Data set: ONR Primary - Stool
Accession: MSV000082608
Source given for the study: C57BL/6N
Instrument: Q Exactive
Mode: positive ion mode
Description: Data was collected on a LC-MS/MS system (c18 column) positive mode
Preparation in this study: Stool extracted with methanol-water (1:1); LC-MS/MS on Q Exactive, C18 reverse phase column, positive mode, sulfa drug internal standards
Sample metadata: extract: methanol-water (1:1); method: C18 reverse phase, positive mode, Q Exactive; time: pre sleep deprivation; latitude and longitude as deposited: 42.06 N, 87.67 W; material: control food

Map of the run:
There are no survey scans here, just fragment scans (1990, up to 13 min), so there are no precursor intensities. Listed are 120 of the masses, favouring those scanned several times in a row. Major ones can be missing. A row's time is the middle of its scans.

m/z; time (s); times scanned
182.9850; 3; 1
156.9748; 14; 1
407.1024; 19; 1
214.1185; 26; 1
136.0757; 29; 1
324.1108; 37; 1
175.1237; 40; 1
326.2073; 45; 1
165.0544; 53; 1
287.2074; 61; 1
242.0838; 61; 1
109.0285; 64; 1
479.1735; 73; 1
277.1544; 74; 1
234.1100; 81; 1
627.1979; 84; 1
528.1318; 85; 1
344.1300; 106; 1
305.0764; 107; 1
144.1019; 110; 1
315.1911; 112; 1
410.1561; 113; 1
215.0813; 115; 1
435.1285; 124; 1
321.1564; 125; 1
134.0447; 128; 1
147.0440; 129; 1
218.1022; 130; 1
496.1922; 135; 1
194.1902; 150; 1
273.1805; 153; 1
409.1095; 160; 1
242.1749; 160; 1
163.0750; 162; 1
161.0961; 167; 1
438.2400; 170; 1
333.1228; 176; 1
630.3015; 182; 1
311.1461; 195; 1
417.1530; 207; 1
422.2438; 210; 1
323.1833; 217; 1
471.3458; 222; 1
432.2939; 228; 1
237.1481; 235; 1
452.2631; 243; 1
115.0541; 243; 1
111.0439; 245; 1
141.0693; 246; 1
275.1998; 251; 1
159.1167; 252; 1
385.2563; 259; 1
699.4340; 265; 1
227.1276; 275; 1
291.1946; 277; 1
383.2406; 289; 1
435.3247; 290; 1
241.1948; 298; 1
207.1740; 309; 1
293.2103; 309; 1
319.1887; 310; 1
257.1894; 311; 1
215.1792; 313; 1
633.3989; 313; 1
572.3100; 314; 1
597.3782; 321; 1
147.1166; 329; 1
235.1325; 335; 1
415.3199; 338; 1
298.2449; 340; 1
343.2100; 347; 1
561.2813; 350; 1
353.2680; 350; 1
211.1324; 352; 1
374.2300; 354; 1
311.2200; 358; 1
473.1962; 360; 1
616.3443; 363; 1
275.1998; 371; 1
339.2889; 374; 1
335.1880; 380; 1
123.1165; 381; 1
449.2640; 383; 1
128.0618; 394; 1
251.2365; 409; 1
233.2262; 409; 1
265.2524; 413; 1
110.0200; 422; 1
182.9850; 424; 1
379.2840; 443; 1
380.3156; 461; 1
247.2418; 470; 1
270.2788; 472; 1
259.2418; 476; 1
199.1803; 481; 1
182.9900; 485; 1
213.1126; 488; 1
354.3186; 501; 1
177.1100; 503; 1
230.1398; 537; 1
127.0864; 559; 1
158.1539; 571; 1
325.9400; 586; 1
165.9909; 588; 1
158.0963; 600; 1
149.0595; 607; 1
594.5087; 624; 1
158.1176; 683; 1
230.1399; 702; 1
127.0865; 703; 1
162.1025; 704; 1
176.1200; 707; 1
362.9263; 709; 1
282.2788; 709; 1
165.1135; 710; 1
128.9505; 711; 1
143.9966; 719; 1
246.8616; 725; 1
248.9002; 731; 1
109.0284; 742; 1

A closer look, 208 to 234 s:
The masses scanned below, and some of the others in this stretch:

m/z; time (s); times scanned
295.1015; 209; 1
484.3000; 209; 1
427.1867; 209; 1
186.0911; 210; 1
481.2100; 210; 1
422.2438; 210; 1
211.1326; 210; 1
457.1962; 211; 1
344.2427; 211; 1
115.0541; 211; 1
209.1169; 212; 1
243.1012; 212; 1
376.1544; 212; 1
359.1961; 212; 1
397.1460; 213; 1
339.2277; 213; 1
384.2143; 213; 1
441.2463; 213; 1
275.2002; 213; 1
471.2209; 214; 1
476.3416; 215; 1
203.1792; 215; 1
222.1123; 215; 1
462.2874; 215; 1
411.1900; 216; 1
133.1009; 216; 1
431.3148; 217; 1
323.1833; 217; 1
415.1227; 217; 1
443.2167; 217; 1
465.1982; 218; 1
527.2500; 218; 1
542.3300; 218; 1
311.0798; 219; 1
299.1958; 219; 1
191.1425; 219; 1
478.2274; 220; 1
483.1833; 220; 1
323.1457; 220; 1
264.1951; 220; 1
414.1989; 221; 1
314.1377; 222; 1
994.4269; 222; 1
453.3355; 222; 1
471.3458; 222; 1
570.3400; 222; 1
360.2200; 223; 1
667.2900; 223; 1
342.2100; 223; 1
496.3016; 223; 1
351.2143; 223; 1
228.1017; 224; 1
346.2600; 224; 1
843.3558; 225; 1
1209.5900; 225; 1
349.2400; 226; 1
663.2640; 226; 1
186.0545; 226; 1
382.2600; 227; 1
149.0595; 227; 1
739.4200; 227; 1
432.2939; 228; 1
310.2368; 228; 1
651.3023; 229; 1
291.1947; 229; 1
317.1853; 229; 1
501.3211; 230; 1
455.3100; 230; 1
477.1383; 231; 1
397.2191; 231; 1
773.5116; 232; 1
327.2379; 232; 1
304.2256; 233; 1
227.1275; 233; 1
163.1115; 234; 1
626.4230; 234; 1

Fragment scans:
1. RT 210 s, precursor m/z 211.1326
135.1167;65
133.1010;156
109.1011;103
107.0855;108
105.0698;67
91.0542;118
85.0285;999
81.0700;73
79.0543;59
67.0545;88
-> Ion formula C12H19O3+; adduct and structure open. Estimated probability 0.99.
Peaks: 135.1167 C10H15+ (C2H4O3 lost); 133.1010 C10H13+ (C2H6O3 lost); 109.1011 C8H13+; 107.0855 C8H11+; 105.0698 C8H9+; 91.0542 C7H7+; 85.0285 C4H5O2+; 81.0700 C6H9+; 79.0543 C6H7+; 67.0545 C5H7+

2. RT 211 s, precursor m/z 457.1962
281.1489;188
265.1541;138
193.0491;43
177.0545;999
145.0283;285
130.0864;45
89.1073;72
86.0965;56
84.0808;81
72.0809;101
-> Ion C24H29N2O7+, likely [M+H]+ of C24H28N2O7; structure open. Estimated probability 0.98.
Peaks: 281.1489 C14H21N2O4+; 265.1541 C14H21N2O3+; 193.0491 C10H9O4+; 177.0545 C10H9O3+; 145.0283 C9H5O2+; 130.0864 C6H12NO2+; 89.1073 C4H13N2+; 86.0965 C5H12N+; 84.0808 C5H10N+; 72.0809 C4H10N+

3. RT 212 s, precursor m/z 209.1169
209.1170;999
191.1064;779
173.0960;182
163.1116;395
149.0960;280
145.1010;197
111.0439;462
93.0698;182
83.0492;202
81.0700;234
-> Ion formula C12H17O3+; adduct and structure open. Estimated probability 1.00.
Peaks: 209.1170 C12H17O3+ precursor; 191.1064 C12H15O2+ (H2O lost); 173.0960 C12H13O+ (2 H2O lost); 163.1116 C11H15O+ (CH2O2 lost); 149.0960 C10H13O+ (C2H4O2 lost); 145.1010 C11H13+ (CH2O2 + H2O lost); 111.0439 C6H7O2+ (C6H10O lost); 93.0698 C7H9+; 83.0492 C5H7O+; 81.0700 C6H9+

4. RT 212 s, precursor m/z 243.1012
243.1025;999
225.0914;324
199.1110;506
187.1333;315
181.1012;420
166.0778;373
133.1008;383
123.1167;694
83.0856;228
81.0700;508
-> Precursor ion composition C15H15O3+; no structure assigned.
Peaks: 243.1025 C15H15O3+ precursor; 225.0914 C15H13O2+ (H2O lost); 199.1110 C14H15O+ (CO2 lost); 181.1012 C14H13+ (CH2O3 lost); 166.0778 C13H10+•; 81.0700 C6H9+

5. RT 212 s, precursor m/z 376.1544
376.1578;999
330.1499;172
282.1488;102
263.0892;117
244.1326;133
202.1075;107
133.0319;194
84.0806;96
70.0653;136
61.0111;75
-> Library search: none. Candidate ion formulas, none certain: C18H27NNaO4S+, score 0.11. Neutral losses: CH2O2 to 330.1499. Fragments with one fitting formula: 84.0806 C5H10N+, 70.0653 C4H8N+.

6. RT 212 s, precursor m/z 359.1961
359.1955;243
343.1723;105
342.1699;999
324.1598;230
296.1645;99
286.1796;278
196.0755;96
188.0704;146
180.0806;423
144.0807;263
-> Ion C20H27N2O4+, likely [M+H]+ of C20H26N2O4; structure open. Estimated probability 0.87.
Peaks: 359.1955 C20H27N2O4+ precursor; 342.1699 C20H24NO4+ (NH3 lost); 324.1598 C20H22NO3+ (H2O + NH3 lost); 296.1645 C19H22NO2+ (CH5NO2 lost); 286.1796 C18H24NO2+ (C2H3NO2 lost); 196.0755 C13H10NO+; 188.0704 C11H10NO2+; 180.0806 C13H10N+; 144.0807 C10H10N+
Possible structures for C20H26N2O4 [M+H]+ (probability): O=C(O)CCCCCCCC1NC(C(=O)O)Cc2c1[nH]c1ccccc21 (in silico) 17%; other 83%

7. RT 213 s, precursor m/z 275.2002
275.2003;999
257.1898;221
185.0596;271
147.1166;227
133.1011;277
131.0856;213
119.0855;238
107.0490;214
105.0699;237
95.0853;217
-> Ion formula C18H27O2+; adduct and structure open. Estimated probability 1.00. Class: Fatty Acyls.
Peaks: 275.2003 C18H27O2+ precursor; 257.1898 C18H25O+ (H2O lost); 147.1166 C11H15+; 133.1011 C10H13+; 131.0856 C10H11+; 119.0855 C9H11+; 107.0490 C7H7O+; 105.0699 C8H9+; 95.0853 C7H11+

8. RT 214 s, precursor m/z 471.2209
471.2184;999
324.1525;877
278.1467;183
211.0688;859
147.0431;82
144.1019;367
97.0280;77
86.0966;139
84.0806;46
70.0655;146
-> Ion C22H32N4NaO6+, likely [M+Na]+ of C22H32N4O6; structure open. Estimated probability 0.93.
Peaks: 471.2184 C22H32N4NaO6+ precursor; 324.1525 C13H23N3NaO5+; 278.1467 C12H21N3NaO3+; 211.0688 C7H12N2NaO4+; 147.0431 C9H7O2+; 144.1019 C7H14NO2+; 97.0280 C5H5O2+; 86.0966 C5H12N+; 84.0806 C5H10N+; 70.0655 C4H8N+

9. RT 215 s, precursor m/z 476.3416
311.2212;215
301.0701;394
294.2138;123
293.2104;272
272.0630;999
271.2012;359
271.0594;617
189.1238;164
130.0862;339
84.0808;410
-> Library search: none. No confident formula. Fragments with one fitting formula: 130.0862 C6H12NO2+, 84.0808 C5H10N+.

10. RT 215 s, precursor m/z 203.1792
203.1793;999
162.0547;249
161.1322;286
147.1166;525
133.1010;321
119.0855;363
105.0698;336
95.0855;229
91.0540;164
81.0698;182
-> Ion formula C15H23+; adduct and structure open. Estimated probability 1.00.
Peaks: 203.1793 C15H23+ precursor; 161.1322 C12H17+ (C3H6 lost); 147.1166 C11H15+ (C4H8 lost); 133.1010 C10H13+ (C5H10 lost); 119.0855 C9H11+ (C6H12 lost); 105.0698 C8H9+ (C7H14 lost); 95.0855 C7H11+; 91.0540 C7H7+; 81.0698 C6H9+

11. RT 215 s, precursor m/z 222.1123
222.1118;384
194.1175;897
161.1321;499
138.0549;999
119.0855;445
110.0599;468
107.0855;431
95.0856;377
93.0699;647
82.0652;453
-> Ion formula C12H16NO3+; adduct and structure open. Estimated probability 0.99.
Peaks: 222.1118 C12H16NO3+ precursor; 194.1175 C11H16NO2+ (CO lost); 138.0549 C7H8NO2+ (C5H8O lost); 119.0855 C9H11+; 110.0599 C6H8NO+; 107.0855 C8H11+; 95.0856 C7H11+; 93.0699 C7H9+; 82.0652 C5H8N+

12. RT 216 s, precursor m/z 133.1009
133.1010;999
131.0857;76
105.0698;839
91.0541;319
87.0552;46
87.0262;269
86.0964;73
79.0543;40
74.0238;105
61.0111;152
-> Ion formula C10H13+; adduct and structure open. Estimated probability 1.00.
Peaks: 133.1010 C10H13+ precursor; 105.0698 C8H9+ (C2H4 lost); 91.0541 C7H7+ (C3H6 lost); 79.0543 C6H7+ (C4H6 lost)

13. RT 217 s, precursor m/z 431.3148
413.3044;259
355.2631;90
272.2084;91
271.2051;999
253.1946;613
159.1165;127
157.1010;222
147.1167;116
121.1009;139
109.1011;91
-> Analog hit: diosgenin | CC1CCC2(OC1)OC1CC3C4CC=C5CC(O)CCC5(C)C4CCC3(C)C1C2C | [M+H]+ | delta +15.9949 | +O. Formula C27H42O4, [M+H]+. Likely change: an extra oxygen (hydroxylated or oxidized form). The scaffold is a hypothesis.
Peaks: 271.2051 C19H27O+; 253.1946 C19H25+; 159.1165 C12H15+; 157.1010 C12H13+; 147.1167 C11H15+; 121.1009 C9H13+; 109.1011 C8H13+

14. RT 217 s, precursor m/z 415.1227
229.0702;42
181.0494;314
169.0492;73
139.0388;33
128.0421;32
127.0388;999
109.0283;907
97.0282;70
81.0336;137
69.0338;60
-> Best ion formula, uncertain: C18H23O11+. Estimated probability 0.80.
Peaks: 229.0702 C10H13O6+; 181.0494 C9H9O4+; 169.0492 C8H9O4+; 127.0388 C6H7O3+; 109.0283 C6H5O2+; 97.0282 C5H5O2+; 81.0336 C5H5O+; 69.0338 C4H5O+

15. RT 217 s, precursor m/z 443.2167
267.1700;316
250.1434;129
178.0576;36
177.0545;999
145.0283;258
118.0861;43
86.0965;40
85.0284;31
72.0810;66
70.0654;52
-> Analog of Diferuloyl putrescine (COc1cc(C=CC(=O)NCCCCNC(=O)C=Cc2ccc(O)c(OC)c2)ccc1O); mass difference +2.0157, +H2. Formula C24H30N2O6, [M+H]+. The scaffold is a hypothesis.
Peaks: 267.1700 C14H23N2O3+; 250.1434 C14H20NO3+; 177.0545 C10H9O3+; 145.0283 C9H5O2+

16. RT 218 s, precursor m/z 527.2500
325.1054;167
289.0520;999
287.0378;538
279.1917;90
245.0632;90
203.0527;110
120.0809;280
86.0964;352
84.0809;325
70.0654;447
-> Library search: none. No confident formula. Fragments with one fitting formula: 120.0809 C8H10N+, 86.0964 C5H12N+, 84.0809 C5H10N+, 70.0654 C4H8N+.

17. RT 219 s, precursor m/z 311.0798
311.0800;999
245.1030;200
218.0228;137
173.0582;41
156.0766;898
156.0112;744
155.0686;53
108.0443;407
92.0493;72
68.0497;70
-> [M+H]+ of Sulfadimethoxine (C12H14N4O4S); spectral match. COc1cc(NS(=O)(=O)c2ccc(N)cc2)nc(OC)n1 Could also be Sulfadoxine (COc1ncnc(NS(=O)(=O)c2ccc(N)cc2)c1OC).
Peaks: 311.0800 C12H15N4O4S+ precursor; 245.1030 C12H13N4O2+ (H2O2S lost); 218.0228 C6H8N3O4S+ (C6H7N lost); 156.0766 C6H10N3O2+; 156.0112 C6H6NO2S+; 108.0443 C6H6NO+; 92.0493 C6H6N+

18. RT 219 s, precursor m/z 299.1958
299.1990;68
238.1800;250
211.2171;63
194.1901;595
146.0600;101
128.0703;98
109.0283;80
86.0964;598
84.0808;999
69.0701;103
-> Best ion formula, uncertain: C15H27N2O4+. Estimated probability 0.69.
Peaks: 299.1990 C15H27N2O4+ precursor; 238.1800 C14H24NO2+ (CH3NO2 lost); 211.2171 C13H27N2+ (C2O4 lost); 194.1901 C13H24N+; 146.0600 C9H8NO+; 128.0703 C6H10NO2+; 109.0283 C6H5O2+; 86.0964 C5H12N+; 84.0808 C5H10N+; 69.0701 C5H9+

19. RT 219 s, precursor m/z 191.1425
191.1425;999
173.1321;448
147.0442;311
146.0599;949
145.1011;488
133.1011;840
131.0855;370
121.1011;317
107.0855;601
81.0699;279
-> Ion formula C13H19O+; adduct and structure open. Estimated probability 1.00.
Peaks: 191.1425 C13H19O+ precursor; 173.1321 C13H17+ (H2O lost); 145.1011 C11H13+ (C2H6O lost); 133.1011 C10H13+ (C3H6O lost); 131.0855 C10H11+ (C3H8O lost); 121.1011 C9H13+ (C4H6O lost); 107.0855 C8H11+ (C5H8O lost); 81.0699 C6H9+

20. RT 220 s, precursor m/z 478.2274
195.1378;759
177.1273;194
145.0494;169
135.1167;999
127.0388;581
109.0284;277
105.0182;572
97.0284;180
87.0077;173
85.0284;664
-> Ion C21H36NO11+, likely [M+NH4]+ of C21H32O11; structure open. Estimated probability 0.99.
Peaks: 195.1378 C12H19O2+; 177.1273 C12H17O+; 145.0494 C6H9O4+; 135.1167 C10H15+; 127.0388 C6H7O3+; 109.0284 C6H5O2+; 105.0182 C3H5O4+; 97.0284 C5H5O2+; 87.0077 C3H3O3+; 85.0284 C4H5O2+
Possible structures for C21H32O11 [M+NH4]+ (probability): CCC=CCC1C(CC(=O)O)CCC1OC1OC(COC(=O)CC(=O)O)C(O)C(O)C1O (in silico) 12%; other 88%

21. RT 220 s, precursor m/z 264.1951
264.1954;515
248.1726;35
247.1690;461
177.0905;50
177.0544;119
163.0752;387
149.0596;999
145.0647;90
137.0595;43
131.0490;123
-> Ion formula C16H26NO2+; adduct and structure open. Estimated probability 1.00.
Peaks: 264.1954 C16H26NO2+ precursor; 247.1690 C16H23O2+ (NH3 lost); 177.0905 C11H13O2+ (C5H13N lost); 163.0752 C10H11O2+; 149.0596 C9H9O2+; 145.0647 C10H9O+; 137.0595 C8H9O2+; 131.0490 C9H7O+

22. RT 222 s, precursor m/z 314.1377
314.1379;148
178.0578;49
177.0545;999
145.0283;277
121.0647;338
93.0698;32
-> feruloyltyramine, C18H19NO4, [M+H]+, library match (level 2). SMILES COc1cc(C=CC(=O)NCCc2ccc(O)cc2)ccc1O A positional isomer or stereoisomer could give the same spectrum.
Peaks: 314.1379 C18H20NO4+ precursor; 177.0545 C10H9O3+ feruloyl acylium; 145.0283 C9H5O2+; 121.0647 C8H9O+ from *CCc1ccc(O)cc1; 93.0698 C7H9+

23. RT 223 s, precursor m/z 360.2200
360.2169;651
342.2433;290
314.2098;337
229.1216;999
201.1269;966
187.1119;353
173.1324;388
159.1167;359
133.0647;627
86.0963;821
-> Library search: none. No confident formula. Fragments with one fitting formula: 173.1324 C13H17+, 159.1167 C12H15+, 86.0963 C5H12N+.

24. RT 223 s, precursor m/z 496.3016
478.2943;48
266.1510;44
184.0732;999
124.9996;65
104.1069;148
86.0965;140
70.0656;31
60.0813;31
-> [M+H]+ of PC 15:0, C23H46NO8P. Estimated probability 0.95.
Peaks: 478.2943 C23H45NO7P+ (H2O lost); 266.1510 C11H25NO4P+; 184.0732 C5H15NO4P+; 124.9996 C2H6O4P+; 104.1069 C5H14NO+; 86.0965 C5H12N+

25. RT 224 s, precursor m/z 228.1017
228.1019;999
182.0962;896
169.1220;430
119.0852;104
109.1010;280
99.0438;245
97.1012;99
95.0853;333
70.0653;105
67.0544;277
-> Best ion formula, uncertain: C14H14NO2+. Estimated probability 0.84.
Peaks: 228.1019 C14H14NO2+ precursor; 182.0962 C13H12N+ (CH2O2 lost); 119.0852 C9H11+; 99.0438 C5H7O2+; 70.0653 C4H8N+; 67.0544 C5H7+

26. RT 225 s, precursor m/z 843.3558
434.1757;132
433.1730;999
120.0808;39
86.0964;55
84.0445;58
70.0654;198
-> Best ion formula, uncertain: C46H52N4NaO10+. Estimated probability 0.76.
Peaks: 86.0964 C5H12N+; 84.0445 C4H6NO+; 70.0654 C4H8N+

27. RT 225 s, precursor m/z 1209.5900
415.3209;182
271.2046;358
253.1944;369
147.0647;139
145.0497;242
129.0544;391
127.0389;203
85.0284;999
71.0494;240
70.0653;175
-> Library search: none. No confident formula. Fragments with one fitting formula: 129.0544 C6H9O3+, 127.0389 C6H7O3+, 85.0284 C4H5O2+, 71.0494 C4H7O+, 70.0653 C4H8N+.

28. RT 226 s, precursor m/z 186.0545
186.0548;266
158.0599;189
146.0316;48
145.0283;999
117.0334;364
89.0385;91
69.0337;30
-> Ion formula C11H8NO2+; adduct and structure open. Estimated probability 1.00.
Peaks: 186.0548 C11H8NO2+ precursor; 158.0599 C10H8NO+ (CO lost); 145.0283 C9H5O2+ (C2H3N lost); 117.0334 C8H5O+ (C3H3NO lost); 89.0385 C7H5+ (C4H3NO2 lost)

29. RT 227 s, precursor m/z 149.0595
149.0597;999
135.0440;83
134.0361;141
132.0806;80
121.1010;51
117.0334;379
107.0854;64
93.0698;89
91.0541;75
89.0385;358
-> Ion formula C9H9O2+; adduct and structure open. Estimated probability 1.00.
Peaks: 149.0597 C9H9O2+ precursor; 135.0440 C8H7O2+ (CH2 lost); 134.0361 C8H6O2+•; 117.0334 C8H5O+ (CH4O lost); 93.0698 C7H9+ (C2O2 lost); 91.0541 C7H7+ (C2H2O2 lost); 89.0385 C7H5+ (C2H4O2 lost)

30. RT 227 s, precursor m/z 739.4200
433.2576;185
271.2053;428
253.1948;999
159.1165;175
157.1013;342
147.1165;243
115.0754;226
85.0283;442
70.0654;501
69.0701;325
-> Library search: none. Candidate ion formulas, none certain: C34H63N2O15+, score 0.10. Fragments with one fitting formula: 159.1165 C12H15+, 157.1013 C12H13+, 147.1165 C11H15+, 115.0754 C6H11O2+, 85.0283 C4H5O2+, 70.0654 C4H8N+, 69.0701 C5H9+.

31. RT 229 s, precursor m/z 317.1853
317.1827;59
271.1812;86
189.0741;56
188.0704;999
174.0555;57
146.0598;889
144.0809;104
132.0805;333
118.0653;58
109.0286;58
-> Ion C18H25N2O3+, likely [M+H]+ of C18H24N2O3; structure open. Estimated probability 1.00.
Peaks: 317.1827 C18H25N2O3+ precursor; 271.1812 C17H23N2O+ (CH2O2 lost); 188.0704 C11H10NO2+; 174.0555 C10H8NO2+; 146.0598 C9H8NO+; 144.0809 C10H10N+; 132.0805 C9H10N+; 118.0653 C8H8N+; 109.0286 C6H5O2+

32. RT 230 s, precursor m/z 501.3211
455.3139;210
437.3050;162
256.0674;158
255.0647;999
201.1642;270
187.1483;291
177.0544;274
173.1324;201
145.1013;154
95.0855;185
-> Ion formula C30H45O6+; adduct and structure open. Estimated probability 1.00.
Peaks: 455.3139 C29H43O4+ (CH2O2 lost); 437.3050 C29H41O3+ (CH2O2 + H2O lost); 255.0647 C15H11O4+; 201.1642 C15H21+; 187.1483 C14H19+; 177.0544 C10H9O3+; 173.1324 C13H17+; 145.1013 C11H13+; 95.0855 C7H11+

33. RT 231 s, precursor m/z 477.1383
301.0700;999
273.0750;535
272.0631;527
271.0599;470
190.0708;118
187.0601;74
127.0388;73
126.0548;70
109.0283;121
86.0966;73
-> Ion formula C23H25O11+; adduct and structure open. Estimated probability 0.95.
Peaks: 301.0700 C16H13O6+; 273.0750 C15H13O5+; 271.0599 C15H11O5+; 187.0601 C8H11O5+; 127.0388 C6H7O3+; 109.0283 C6H5O2+

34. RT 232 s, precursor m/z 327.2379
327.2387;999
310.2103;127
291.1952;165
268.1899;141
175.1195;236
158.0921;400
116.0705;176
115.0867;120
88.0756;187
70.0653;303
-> Ion C16H31N4O3+, likely [M+H]+ of C16H30N4O3; structure open. Estimated probability 0.87.
Peaks: 327.2387 C16H31N4O3+ precursor; 291.1952 C16H25N3O2+•; 268.1899 C15H26NO3+ (CH5N3 lost); 175.1195 C6H15N4O2+; 158.0921 C6H12N3O2+; 116.0705 C5H10NO2+; 115.0867 C5H11N2O+; 88.0756 C4H10NO+; 70.0653 C4H8N+

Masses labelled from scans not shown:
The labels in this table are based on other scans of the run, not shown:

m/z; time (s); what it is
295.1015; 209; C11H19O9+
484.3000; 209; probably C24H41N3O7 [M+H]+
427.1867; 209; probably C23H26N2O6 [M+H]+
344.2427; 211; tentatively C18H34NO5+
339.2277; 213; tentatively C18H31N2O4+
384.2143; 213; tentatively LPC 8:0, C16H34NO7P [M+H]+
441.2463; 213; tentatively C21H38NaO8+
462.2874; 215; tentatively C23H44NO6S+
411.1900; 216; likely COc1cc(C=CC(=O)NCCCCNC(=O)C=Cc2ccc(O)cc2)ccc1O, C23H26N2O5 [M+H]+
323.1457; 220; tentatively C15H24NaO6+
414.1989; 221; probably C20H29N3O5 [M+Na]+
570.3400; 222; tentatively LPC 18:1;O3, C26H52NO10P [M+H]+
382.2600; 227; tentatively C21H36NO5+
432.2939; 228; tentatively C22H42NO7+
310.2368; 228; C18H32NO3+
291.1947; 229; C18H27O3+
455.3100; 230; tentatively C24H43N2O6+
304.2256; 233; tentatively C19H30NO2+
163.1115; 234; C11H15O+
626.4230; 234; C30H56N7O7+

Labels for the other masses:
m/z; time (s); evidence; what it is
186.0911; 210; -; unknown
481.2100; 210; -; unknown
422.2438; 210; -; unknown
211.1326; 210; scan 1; C12H19O3+
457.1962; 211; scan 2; probably C24H28N2O7 [M+H]+
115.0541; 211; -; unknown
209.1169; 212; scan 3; C12H17O3+
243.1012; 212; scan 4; C15H15O3+
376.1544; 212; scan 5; unknown
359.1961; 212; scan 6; probably C20H26N2O4 [M+H]+
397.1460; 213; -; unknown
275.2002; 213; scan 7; C18H27O2+
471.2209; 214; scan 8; probably C22H32N4O6 [M+Na]+
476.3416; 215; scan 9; unknown
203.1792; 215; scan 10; C15H23+
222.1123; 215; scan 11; C12H16NO3+
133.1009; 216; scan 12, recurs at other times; C10H13+ (perhaps background, or a peak's tail)
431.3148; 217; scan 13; probably C27H42O4 [M+H]+
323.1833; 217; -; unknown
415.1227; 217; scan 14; tentatively C18H23O11+
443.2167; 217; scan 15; probably C24H30N2O6 [M+H]+
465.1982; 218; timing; probably [M+Na]+ of the molecule that gives 443.2167 (C24H30N2O6)
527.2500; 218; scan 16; unknown
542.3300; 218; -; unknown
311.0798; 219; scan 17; putatively Sulfadimethoxine or an isomer, C12H14N4O4S [M+H]+, often an added standard
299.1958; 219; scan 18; tentatively C15H27N2O4+
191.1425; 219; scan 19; C13H19O+
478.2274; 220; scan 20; probably C21H32O11 [M+NH4]+
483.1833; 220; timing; probably [M+Na]+ of the molecule that gives 478.2274 (C21H32O11)
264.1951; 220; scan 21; C16H26NO2+
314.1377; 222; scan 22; putatively feruloyltyramine, C18H19NO4 [M+H]+
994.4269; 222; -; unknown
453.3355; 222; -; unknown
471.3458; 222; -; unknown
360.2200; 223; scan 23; unknown
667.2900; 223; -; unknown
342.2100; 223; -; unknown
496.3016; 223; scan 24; PC 15:0, C23H46NO8P [M+H]+
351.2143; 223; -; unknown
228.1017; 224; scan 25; tentatively C14H14NO2+
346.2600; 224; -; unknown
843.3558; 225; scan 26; tentatively C46H52N4NaO10+
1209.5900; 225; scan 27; unknown
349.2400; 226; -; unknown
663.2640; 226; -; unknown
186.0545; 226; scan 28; C11H8NO2+
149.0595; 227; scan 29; C9H9O2+
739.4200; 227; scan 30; unknown
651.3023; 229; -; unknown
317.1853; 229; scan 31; probably C18H24N2O3 [M+H]+
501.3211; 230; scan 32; C30H45O6+
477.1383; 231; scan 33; C23H25O11+
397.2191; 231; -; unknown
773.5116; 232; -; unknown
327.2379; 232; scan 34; probably C16H30N4O3 [M+H]+
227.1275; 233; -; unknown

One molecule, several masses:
- At 217 s, 2 masses probably come from one molecule, C24H30N2O6: 443.2167 [M+H]+ and 465.1982 [M+Na]+.
- At 220 s, 2 masses probably come from one molecule, C21H32O11: 478.2274 [M+NH4]+ and 483.1833 [M+Na]+.